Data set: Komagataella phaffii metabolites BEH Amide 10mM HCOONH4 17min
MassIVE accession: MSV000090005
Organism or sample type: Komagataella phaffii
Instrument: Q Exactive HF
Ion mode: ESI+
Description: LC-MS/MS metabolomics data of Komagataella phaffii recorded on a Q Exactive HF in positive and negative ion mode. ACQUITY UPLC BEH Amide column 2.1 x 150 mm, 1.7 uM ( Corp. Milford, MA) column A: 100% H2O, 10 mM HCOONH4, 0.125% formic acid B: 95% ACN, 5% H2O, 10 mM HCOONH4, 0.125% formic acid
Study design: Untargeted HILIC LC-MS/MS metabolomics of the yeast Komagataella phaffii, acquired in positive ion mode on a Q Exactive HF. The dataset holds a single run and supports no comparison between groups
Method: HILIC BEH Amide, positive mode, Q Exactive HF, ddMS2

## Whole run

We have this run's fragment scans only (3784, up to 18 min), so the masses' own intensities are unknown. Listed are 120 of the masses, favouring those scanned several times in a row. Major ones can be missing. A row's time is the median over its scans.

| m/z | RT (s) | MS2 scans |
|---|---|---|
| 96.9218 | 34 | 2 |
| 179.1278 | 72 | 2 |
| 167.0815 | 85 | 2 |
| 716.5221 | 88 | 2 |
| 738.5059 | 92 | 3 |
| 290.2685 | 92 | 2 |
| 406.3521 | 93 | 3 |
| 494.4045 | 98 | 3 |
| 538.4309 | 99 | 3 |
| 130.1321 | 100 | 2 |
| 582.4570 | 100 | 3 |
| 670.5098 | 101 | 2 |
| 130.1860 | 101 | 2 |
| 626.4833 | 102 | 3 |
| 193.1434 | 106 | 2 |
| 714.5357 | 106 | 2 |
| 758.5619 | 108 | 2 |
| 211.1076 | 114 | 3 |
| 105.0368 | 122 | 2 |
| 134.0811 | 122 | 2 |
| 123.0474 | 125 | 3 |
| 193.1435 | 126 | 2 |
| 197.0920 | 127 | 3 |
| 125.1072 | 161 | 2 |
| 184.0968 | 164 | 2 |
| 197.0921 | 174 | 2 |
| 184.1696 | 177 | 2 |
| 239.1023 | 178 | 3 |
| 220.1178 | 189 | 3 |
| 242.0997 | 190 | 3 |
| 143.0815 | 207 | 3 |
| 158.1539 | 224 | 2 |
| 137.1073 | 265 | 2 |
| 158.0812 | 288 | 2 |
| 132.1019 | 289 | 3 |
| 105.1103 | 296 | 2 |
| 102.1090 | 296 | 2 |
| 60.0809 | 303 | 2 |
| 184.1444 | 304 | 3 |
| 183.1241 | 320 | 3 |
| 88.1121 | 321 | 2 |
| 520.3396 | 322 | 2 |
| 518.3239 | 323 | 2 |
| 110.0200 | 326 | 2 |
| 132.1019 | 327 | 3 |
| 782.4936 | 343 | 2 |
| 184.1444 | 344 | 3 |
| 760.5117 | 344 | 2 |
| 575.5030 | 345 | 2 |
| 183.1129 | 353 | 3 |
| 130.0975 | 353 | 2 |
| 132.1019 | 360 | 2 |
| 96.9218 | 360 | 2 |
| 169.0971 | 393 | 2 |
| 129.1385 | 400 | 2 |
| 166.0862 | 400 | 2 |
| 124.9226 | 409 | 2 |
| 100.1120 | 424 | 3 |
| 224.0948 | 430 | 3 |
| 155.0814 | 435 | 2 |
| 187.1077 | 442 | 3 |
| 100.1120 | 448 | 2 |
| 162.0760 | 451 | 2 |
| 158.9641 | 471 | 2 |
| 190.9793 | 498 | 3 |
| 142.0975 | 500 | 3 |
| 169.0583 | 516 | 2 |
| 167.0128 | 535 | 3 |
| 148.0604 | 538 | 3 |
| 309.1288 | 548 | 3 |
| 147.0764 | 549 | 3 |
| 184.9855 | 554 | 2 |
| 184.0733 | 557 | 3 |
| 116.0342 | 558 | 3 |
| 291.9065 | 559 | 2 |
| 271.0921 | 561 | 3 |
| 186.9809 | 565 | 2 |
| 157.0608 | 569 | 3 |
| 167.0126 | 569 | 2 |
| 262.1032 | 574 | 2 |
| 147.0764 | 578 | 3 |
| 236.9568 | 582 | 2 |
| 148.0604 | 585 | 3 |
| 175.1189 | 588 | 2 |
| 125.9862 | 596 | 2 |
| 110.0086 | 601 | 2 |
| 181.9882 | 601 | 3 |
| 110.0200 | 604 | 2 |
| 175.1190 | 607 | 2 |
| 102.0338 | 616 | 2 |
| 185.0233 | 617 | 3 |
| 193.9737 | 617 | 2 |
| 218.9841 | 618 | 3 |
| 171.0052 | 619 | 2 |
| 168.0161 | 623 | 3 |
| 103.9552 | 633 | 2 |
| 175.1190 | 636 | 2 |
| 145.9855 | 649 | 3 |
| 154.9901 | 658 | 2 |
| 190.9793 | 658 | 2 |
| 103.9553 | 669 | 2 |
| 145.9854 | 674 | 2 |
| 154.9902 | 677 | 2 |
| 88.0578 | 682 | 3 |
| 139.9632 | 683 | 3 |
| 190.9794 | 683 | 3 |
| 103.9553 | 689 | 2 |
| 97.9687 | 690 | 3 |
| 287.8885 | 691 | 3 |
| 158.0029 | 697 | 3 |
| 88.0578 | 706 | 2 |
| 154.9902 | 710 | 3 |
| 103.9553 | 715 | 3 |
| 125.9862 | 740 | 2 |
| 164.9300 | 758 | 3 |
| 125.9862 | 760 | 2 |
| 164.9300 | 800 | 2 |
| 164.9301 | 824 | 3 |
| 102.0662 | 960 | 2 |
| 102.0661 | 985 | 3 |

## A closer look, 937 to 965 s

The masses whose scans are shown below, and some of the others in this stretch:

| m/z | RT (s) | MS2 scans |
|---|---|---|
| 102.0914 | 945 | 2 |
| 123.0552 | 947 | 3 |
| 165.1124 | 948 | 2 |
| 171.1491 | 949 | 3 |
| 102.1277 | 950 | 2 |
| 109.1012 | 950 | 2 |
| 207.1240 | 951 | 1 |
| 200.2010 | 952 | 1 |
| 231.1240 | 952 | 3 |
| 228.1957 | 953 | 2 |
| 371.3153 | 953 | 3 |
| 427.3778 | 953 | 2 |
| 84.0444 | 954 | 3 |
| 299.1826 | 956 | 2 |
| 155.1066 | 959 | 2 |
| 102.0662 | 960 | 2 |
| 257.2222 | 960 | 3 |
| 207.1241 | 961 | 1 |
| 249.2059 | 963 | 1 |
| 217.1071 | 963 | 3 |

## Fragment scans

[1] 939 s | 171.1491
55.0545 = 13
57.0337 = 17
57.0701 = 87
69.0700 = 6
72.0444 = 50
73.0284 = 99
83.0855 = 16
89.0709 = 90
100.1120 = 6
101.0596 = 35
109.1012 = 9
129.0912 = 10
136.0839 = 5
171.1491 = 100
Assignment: Likely formula C9H18N2O ([M+H]+, ion C9H19N2O+).
Fragment ions: m/z 171.1491 precursor; m/z 109.1012 C8H13+ (loss of CH6N2O); m/z 100.1120 C6H14N+ (loss of C3H5NO); m/z 89.0709 C3H9N2O+ (loss of C6H10); m/z 83.0855 C6H11+ (loss of C3H8N2O); m/z 72.0444 C3H6NO+ (loss of C6H13N); m/z 69.0700 C5H9+ (loss of C4H10N2O); m/z 57.0701 C4H9+ (loss of C5H10N2O); m/z 57.0337 C3H5O+ (loss of C6H14N2); m/z 55.0545 C4H7+ (loss of C5H12N2O)
Structure candidates for C9H18N2O [M+H]+, most likely first: 3-Cyclohexyl-1,1-dimethylurea, CN(C)C(=O)NC1CCCCC1: 0.18; something else: 0.82

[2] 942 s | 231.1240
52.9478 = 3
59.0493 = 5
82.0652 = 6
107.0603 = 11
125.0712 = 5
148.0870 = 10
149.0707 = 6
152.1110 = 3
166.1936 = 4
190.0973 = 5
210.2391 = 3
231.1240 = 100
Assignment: Composition C12H15N4O+; not identified further.
Fragment ions: m/z 231.1240 precursor; m/z 190.0973 C10H12N3O+ (loss of C2H3N); m/z 149.0707 C8H9N2O+ (loss of C4H6N2); m/z 148.0870 C8H10N3+ (loss of C4H5NO); m/z 125.0712 C6H9N2O+ (loss of C6H6N2); m/z 107.0603 C6H7N2+ (loss of C6H8N2O); m/z 82.0652 C5H8N+ (loss of C7H7N3O); m/z 59.0493 C3H7O+ (loss of C9H8N4)

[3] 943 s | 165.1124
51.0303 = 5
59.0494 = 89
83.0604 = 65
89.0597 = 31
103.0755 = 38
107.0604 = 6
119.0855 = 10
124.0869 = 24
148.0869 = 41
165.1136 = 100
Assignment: Composition C7H17O4+; not identified further. Likely class: Organooxygen compounds.
Fragment ions: m/z 165.1136 precursor; m/z 103.0755 C5H11O2+ (loss of C2H6O2); m/z 89.0597 C4H9O2+ (loss of C3H8O2); m/z 59.0494 C3H7O+ (loss of C4H10O3)

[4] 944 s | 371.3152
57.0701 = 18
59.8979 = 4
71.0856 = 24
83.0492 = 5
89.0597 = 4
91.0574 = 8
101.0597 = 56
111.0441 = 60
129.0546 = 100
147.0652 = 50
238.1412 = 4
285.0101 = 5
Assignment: [M+H]+, C22H42O4, CCC(CCCC)COC(=O)CCCCC(=O)OCC(CC)CCCC, Di(2-ethylhexyl) adipate [level 2]. Belongs to Fatty Acyls.
Fragment ions: m/z 147.0652 C6H11O4+; m/z 129.0546 C6H9O3+; m/z 111.0441 C6H7O2+; m/z 101.0597 C5H9O2+; m/z 83.0492 C5H7O+; m/z 71.0856 C5H11+; m/z 57.0701 C4H9+

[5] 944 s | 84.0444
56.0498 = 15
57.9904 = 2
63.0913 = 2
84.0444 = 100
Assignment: Likely formula C4H5NO ([M+H]+, ion C4H6NO+).
Fragment ions: m/z 84.0444 precursor; m/z 56.0498 C3H6N+ (loss of CO)
Structure candidates for C4H5NO [M+H]+, most likely first: 3-methylideneazetidin-2-one, C=C1CNC1=O: 0.07; allyl isocyanate, C=CCN=C=O: 0.04; 3-ethenylaziridin-2-one, C=CC1NC1=O: 0.03; something else: 0.86

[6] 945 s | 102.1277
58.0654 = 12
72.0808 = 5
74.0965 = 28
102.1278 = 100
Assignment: Likely formula C6H15N ([M+H]+, ion C6H16N+). Likely class: Organonitrogen compounds.
Fragment ions: m/z 102.1278 precursor; m/z 74.0965 C4H12N+ (loss of C2H4); m/z 72.0808 C4H10N+ (loss of C2H6); m/z 58.0654 C3H8N+ (loss of C3H8)
Structure candidates for C6H15N [M+H]+, most likely first: Triethylamine, CCN(CC)CC: 0.45; something else: 0.55

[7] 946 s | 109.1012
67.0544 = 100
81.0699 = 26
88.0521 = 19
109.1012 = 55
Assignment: Composition C8H13+; not identified further.
Fragment ions: m/z 109.1012 precursor; m/z 81.0699 C6H9+ (loss of C2H4); m/z 67.0544 C5H7+ (loss of C3H6)

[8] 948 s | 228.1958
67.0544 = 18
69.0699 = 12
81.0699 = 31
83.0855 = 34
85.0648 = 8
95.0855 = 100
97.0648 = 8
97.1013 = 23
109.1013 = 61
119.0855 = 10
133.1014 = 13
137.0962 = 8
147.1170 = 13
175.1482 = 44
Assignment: Composition C13H26NO2+; not identified further.
Fragment ions: m/z 175.1482 C13H19+ (loss of 2 H2O + NH3); m/z 147.1170 C11H15+; m/z 133.1014 C10H13+; m/z 119.0855 C9H11+; m/z 109.1013 C8H13+ (loss of C5H13NO2); m/z 97.1013 C7H13+ (loss of C6H13NO2); m/z 97.0648 C6H9O+ (loss of C7H17NO); m/z 95.0855 C7H11+ (loss of C6H15NO2); m/z 85.0648 C5H9O+ (loss of C8H17NO); m/z 83.0855 C6H11+ (loss of C7H15NO2); m/z 81.0699 C6H9+ (loss of C7H17NO2); m/z 69.0699 C5H9+ (loss of C8H17NO2); m/z 67.0544 C5H7+ (loss of C8H19NO2)

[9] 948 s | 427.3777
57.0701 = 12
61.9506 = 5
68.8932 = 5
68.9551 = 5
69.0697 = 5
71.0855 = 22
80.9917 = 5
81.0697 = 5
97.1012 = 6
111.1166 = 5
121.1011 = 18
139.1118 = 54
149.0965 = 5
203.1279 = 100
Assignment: Likely formula C26H50O4 ([M+H]+, ion C26H51O4+). Likely class: Fatty Acyls.
Fragment ions: m/z 203.1279 C10H19O4+; m/z 149.0965 C10H13O+; m/z 139.1118 C9H15O+; m/z 121.1011 C9H13+; m/z 111.1166 C8H15+; m/z 97.1012 C7H13+; m/z 81.0697 C6H9+; m/z 71.0855 C5H11+; m/z 69.0697 C5H9+; m/z 57.0701 C4H9+
Structure candidates for C26H50O4 [M+H]+, most likely first: bis (2ethylhexyl) sebacate, CCCCC(CC)COC(=O)CCCCCCCCC(=O)OCC(CC)CCCC: 0.11; Dioctyl sebacate, CCCCCCCCOC(=O)CCCCCCCCC(=O)OCCCCCCCC: 0.08; something else: 0.81

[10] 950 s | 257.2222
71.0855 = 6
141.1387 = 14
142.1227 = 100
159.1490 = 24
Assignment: Likely formula C14H28N2O2 ([M+H]+, ion C14H29N2O2+). Likely class: Fatty Acyls.
Fragment ions: m/z 159.1490 C8H19N2O+ (loss of C6H10O); m/z 142.1227 C8H16NO+ (loss of C6H13NO); m/z 141.1387 C8H17N2+ (loss of C6H12O2); m/z 71.0855 C5H11+ (loss of C9H18N2O2)
Structure candidates for C14H28N2O2 [M+H]+, most likely first: N-[2-(hexanoylamino)ethyl]hexanamide, CCCCCC(=O)NCCNC(=O)CCCCC: 0.25; 2-ethyl-N-[2-(2-ethylbutanoylamino)ethyl]butanamide, CCC(CC)C(=O)NCCNC(=O)C(CC)CC: 0.06; something else: 0.69

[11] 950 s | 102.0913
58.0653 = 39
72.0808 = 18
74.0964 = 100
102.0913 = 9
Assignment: Composition C5H12NO+; not identified further. Possibly formed in the source.
Fragment ions: m/z 102.0913 precursor; m/z 74.0964 C4H12N+ (loss of CO); m/z 72.0808 C4H10N+ (loss of CH2O); m/z 58.0653 C3H8N+ (loss of C2H4O)

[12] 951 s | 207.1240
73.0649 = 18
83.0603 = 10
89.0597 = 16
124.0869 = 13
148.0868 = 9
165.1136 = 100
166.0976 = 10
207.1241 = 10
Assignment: Composition C10H15N4O+; not identified further.
Fragment ions: m/z 207.1241 precursor; m/z 166.0976 C8H12N3O+ (loss of C2H3N); m/z 165.1136 C8H13N4+ (loss of C2H2O); m/z 148.0868 C8H10N3+ (loss of C2H5NO); m/z 124.0869 C6H10N3+ (loss of C4H5NO); m/z 83.0603 C4H7N2+ (loss of C6H8N2O); m/z 73.0649 C4H9O+ (loss of C6H6N4)

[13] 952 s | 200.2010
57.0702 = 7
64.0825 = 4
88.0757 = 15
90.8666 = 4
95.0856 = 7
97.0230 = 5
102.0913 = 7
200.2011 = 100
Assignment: Likely formula C12H25NO ([M+H]+, ion C12H26NO+).
Fragment ions: m/z 200.2011 precursor; m/z 102.0913 C5H12NO+ (loss of C7H14); m/z 95.0856 C7H11+; m/z 88.0757 C4H10NO+ (loss of C8H16); m/z 57.0702 C4H9+ (loss of C8H17NO)
Structure candidates for C12H25NO [M+H]+, most likely first: Dodecanamide, CCCCCCCCCCCC(N)=O: 0.49; something else: 0.51

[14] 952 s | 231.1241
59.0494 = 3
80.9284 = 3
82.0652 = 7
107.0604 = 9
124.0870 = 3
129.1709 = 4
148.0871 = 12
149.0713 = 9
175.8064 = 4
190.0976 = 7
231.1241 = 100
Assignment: Composition C12H15N4O+; not identified further.
Fragment ions: m/z 231.1241 precursor; m/z 190.0976 C10H12N3O+ (loss of C2H3N); m/z 149.0713 C8H9N2O+ (loss of C4H6N2); m/z 148.0871 C8H10N3+ (loss of C4H5NO); m/z 124.0870 C6H10N3+ (loss of C6H5NO); m/z 107.0604 C6H7N2+ (loss of C6H8N2O); m/z 82.0652 C5H8N+ (loss of C7H7N3O); m/z 59.0494 C3H7O+ (loss of C9H8N4)

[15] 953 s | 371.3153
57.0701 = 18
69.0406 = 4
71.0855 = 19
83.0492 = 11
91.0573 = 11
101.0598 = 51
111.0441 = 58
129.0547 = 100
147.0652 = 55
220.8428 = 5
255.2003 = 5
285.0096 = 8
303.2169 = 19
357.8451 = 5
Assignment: C22H42O4, [M+H]+: Di(2-ethylhexyl) adipate or an isomer (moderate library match). CCCCC(CC)COC(=O)CCCCC(=O)OCC(CC)CCCC.
Fragment ions: m/z 147.0652 C6H11O4+; m/z 129.0547 C6H9O3+; m/z 111.0441 C6H7O2+; m/z 101.0598 C5H9O2+; m/z 83.0492 C5H7O+; m/z 71.0855 C5H11+; m/z 57.0701 C4H9+

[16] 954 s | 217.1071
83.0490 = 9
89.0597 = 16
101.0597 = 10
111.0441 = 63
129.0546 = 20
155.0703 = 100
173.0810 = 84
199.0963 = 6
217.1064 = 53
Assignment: Composition C10H17O5+; not identified further.
Fragment ions: m/z 217.1064 precursor; m/z 199.0963 C10H15O4+ (loss of H2O); m/z 173.0810 C8H13O4+ (loss of C2H4O); m/z 155.0703 C8H11O3+ (loss of C2H6O2); m/z 129.0546 C6H9O3+ (loss of C4H8O2); m/z 111.0441 C6H7O2+ (loss of C4H10O3); m/z 101.0597 C5H9O2+ (loss of C5H8O3); m/z 89.0597 C4H9O2+ (loss of C6H8O3); m/z 83.0490 C5H7O+ (loss of C5H10O4)

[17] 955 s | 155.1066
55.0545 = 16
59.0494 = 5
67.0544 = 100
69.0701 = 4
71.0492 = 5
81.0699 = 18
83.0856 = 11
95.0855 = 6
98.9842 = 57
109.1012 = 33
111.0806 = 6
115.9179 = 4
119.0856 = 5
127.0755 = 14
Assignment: Likely formula C9H14O2 ([M+H]+, ion C9H15O2+).
Fragment ions: m/z 127.0755 C7H11O2+ (loss of C2H4); m/z 119.0856 C9H11+ (loss of 2 H2O); m/z 111.0806 C7H11O+ (loss of C2H4O); m/z 109.1012 C8H13+ (loss of CH2O2); m/z 95.0855 C7H11+ (loss of C2H4O2); m/z 83.0856 C6H11+ (loss of C3H4O2); m/z 81.0699 C6H9+ (loss of C3H6O2); m/z 71.0492 C4H7O+ (loss of C5H8O); m/z 69.0701 C5H9+ (loss of C4H6O2); m/z 67.0544 C5H7+ (loss of C4H8O2); m/z 59.0494 C3H7O+ (loss of C6H8O); m/z 55.0545 C4H7+ (loss of C5H8O2)

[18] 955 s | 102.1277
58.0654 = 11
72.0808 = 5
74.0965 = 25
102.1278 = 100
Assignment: Likely formula C6H15N ([M+H]+, ion C6H16N+). Likely class: Organonitrogen compounds.
Fragment ions: m/z 102.1278 precursor; m/z 74.0965 C4H12N+ (loss of C2H4); m/z 72.0808 C4H10N+ (loss of C2H6); m/z 58.0654 C3H8N+ (loss of C3H8)
Structure candidates for C6H15N [M+H]+, most likely first: Triethylamine, CCN(CC)CC: 0.45; something else: 0.55

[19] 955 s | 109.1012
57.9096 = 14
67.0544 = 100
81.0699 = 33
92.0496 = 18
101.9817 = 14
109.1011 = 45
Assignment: Composition C8H13+; not identified further.
Fragment ions: m/z 109.1011 precursor; m/z 81.0699 C6H9+ (loss of C2H4); m/z 67.0544 C5H7+ (loss of C3H6)

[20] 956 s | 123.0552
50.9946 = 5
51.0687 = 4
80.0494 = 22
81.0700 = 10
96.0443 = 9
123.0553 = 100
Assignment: Likely formula C6H6N2O ([M+H]+, ion C6H7N2O+).
Fragment ions: m/z 123.0553 precursor; m/z 96.0443 C5H6NO+ (loss of HCN); m/z 80.0494 C5H6N+ (loss of HNCO)

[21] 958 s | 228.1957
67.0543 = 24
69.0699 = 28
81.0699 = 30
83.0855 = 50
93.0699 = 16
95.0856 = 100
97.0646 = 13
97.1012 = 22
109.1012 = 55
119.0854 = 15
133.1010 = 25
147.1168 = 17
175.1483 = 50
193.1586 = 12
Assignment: Composition C13H26NO2+; not identified further.
Fragment ions: m/z 193.1586 C13H21O+ (loss of H2O + NH3); m/z 175.1483 C13H19+ (loss of 2 H2O + NH3); m/z 147.1168 C11H15+; m/z 133.1010 C10H13+; m/z 119.0854 C9H11+; m/z 109.1012 C8H13+ (loss of C5H13NO2); m/z 97.1012 C7H13+ (loss of C6H13NO2); m/z 97.0646 C6H9O+ (loss of C7H17NO); m/z 95.0856 C7H11+ (loss of C6H15NO2); m/z 93.0699 C7H9+; m/z 83.0855 C6H11+ (loss of C7H15NO2); m/z 81.0699 C6H9+ (loss of C7H17NO2); m/z 69.0699 C5H9+ (loss of C8H17NO2); m/z 67.0543 C5H7+ (loss of C8H19NO2)

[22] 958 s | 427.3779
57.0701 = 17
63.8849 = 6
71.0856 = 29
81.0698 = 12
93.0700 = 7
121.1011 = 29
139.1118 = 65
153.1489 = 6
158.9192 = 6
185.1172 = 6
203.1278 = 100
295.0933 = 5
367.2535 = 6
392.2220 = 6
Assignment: Likely formula C26H50O4 ([M+H]+, ion C26H51O4+). Likely class: Fatty Acyls.
Fragment ions: m/z 203.1278 C10H19O4+; m/z 185.1172 C10H17O3+; m/z 139.1118 C9H15O+; m/z 121.1011 C9H13+; m/z 93.0700 C7H9+; m/z 81.0698 C6H9+; m/z 71.0856 C5H11+; m/z 57.0701 C4H9+

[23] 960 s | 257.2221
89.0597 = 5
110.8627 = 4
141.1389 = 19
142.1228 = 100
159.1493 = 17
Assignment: Likely formula C14H28N2O2 ([M+H]+, ion C14H29N2O2+). Likely class: Fatty Acyls.
Fragment ions: m/z 159.1493 C8H19N2O+ (loss of C6H10O); m/z 142.1228 C8H16NO+ (loss of C6H13NO); m/z 141.1389 C8H17N2+ (loss of C6H12O2)
Structure candidates for C14H28N2O2 [M+H]+, most likely first: N-[2-(hexanoylamino)ethyl]hexanamide, CCCCCC(=O)NCCNC(=O)CCCCC: 0.25; 2-ethyl-N-[2-(2-ethylbutanoylamino)ethyl]butanamide, CCC(CC)C(=O)NCCNC(=O)C(CC)CC: 0.06; something else: 0.69

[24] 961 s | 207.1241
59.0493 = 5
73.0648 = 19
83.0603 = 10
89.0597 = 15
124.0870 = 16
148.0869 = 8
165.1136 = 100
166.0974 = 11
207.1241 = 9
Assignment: Composition C10H15N4O+; not identified further.
Fragment ions: m/z 207.1241 precursor; m/z 166.0974 C8H12N3O+ (loss of C2H3N); m/z 165.1136 C8H13N4+ (loss of C2H2O); m/z 148.0869 C8H10N3+ (loss of C2H5NO); m/z 124.0870 C6H10N3+ (loss of C4H5NO); m/z 83.0603 C4H7N2+ (loss of C6H8N2O); m/z 73.0648 C4H9O+ (loss of C6H6N4); m/z 59.0493 C3H7O+ (loss of C7H8N4)

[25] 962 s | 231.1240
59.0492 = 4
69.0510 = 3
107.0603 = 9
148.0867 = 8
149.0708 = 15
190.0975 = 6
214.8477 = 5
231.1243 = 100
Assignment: Composition C12H15N4O+; not identified further.
Fragment ions: m/z 231.1243 precursor; m/z 190.0975 C10H12N3O+ (loss of C2H3N); m/z 149.0708 C8H9N2O+ (loss of C4H6N2); m/z 148.0867 C8H10N3+ (loss of C4H5NO); m/z 107.0603 C6H7N2+ (loss of C6H8N2O); m/z 59.0492 C3H7O+ (loss of C9H8N4)

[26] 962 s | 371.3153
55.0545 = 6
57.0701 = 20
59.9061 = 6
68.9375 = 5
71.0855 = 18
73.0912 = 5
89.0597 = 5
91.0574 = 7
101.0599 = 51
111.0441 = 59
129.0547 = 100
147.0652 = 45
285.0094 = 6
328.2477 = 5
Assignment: Level 2: Di(2-ethylhexyl) adipate | C22H42O4 | [M+H]+ | C(C)C(CCCC)COC(=O)CCCCC(=O)OCC(CC)CCCC.
Fragment ions: m/z 147.0652 C6H11O4+; m/z 129.0547 C6H9O3+; m/z 111.0441 C6H7O2+; m/z 101.0599 C5H9O2+; m/z 71.0855 C5H11+; m/z 57.0701 C4H9+; m/z 55.0545 C4H7+

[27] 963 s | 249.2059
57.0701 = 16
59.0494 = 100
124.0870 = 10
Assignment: Likely formula C13H28O4 ([M+H]+, ion C13H29O4+).
Fragment ions: m/z 59.0494 C3H7O+ (loss of C10H22O3); m/z 57.0701 C4H9+ (loss of C9H20O4)
Structure candidates for C13H28O4 [M+H]+, most likely first: Tri(propylene glycol) butyl ether, CCCCOCC(C)OCC(C)OCC(C)O: 0.11; 2-[2-(2-butoxypropoxy)propoxy]propan-1-ol, CCCCOC(C)COC(C)COC(C)CO: 0.04; 3-[3-(3-butoxypropoxy)propoxy]propan-1-ol, CCCCOCCCOCCCOCCCO: 0.03; something else: 0.82

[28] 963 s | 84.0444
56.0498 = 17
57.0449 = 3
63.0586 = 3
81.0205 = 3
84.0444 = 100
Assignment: Likely formula C4H5NO ([M+H]+, ion C4H6NO+).
Fragment ions: m/z 84.0444 precursor; m/z 56.0498 C3H6N+ (loss of CO)

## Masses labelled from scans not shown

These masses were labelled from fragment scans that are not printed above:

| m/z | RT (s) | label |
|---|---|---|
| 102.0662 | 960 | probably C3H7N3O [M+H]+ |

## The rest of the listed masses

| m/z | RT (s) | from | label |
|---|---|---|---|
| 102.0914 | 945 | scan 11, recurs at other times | C5H12NO+ (perhaps background, or a peak's tail) |
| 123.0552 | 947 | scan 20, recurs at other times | probably C6H6N2O [M+H]+ (perhaps background, or a peak's tail) |
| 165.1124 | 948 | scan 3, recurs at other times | C7H17O4+ (perhaps background, or a peak's tail) |
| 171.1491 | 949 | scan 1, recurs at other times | probably C9H18N2O [M+H]+ (perhaps background, or a peak's tail) |
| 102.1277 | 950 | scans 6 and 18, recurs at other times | probably C6H15N [M+H]+ (perhaps background, or a peak's tail) |
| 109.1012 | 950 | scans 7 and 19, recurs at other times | C8H13+ (perhaps background, or a peak's tail) |
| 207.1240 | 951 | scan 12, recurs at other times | C10H15N4O+ (perhaps background, or a peak's tail) |
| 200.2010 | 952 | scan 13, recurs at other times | probably C12H25NO [M+H]+ (perhaps background, or a peak's tail) |
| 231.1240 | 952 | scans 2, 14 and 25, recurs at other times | C12H15N4O+ (perhaps background, or a peak's tail) |
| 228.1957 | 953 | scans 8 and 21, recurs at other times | C13H26NO2+ (perhaps background, or a peak's tail) |
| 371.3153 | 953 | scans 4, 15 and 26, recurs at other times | putatively Di(2-ethylhexyl) adipate, C22H42O4 [M+H]+, usually a lab contaminant (perhaps background, or a peak's tail) |
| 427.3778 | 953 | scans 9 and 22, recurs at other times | probably C26H50O4 [M+H]+ (perhaps background, or a peak's tail) |
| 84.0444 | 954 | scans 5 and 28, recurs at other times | probably C4H5NO [M+H]+ (perhaps background, or a peak's tail) |
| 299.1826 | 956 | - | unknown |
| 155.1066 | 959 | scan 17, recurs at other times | probably C9H14O2 [M+H]+ (perhaps background, or a peak's tail) |
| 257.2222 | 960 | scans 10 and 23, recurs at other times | probably C14H28N2O2 [M+H]+ (perhaps background, or a peak's tail) |
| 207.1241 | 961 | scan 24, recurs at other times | C10H15N4O+ (perhaps background, or a peak's tail) |
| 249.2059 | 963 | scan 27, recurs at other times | probably C13H28O4 [M+H]+ (perhaps background, or a peak's tail) |
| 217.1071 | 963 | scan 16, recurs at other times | C10H17O5+ (perhaps background, or a peak's tail) |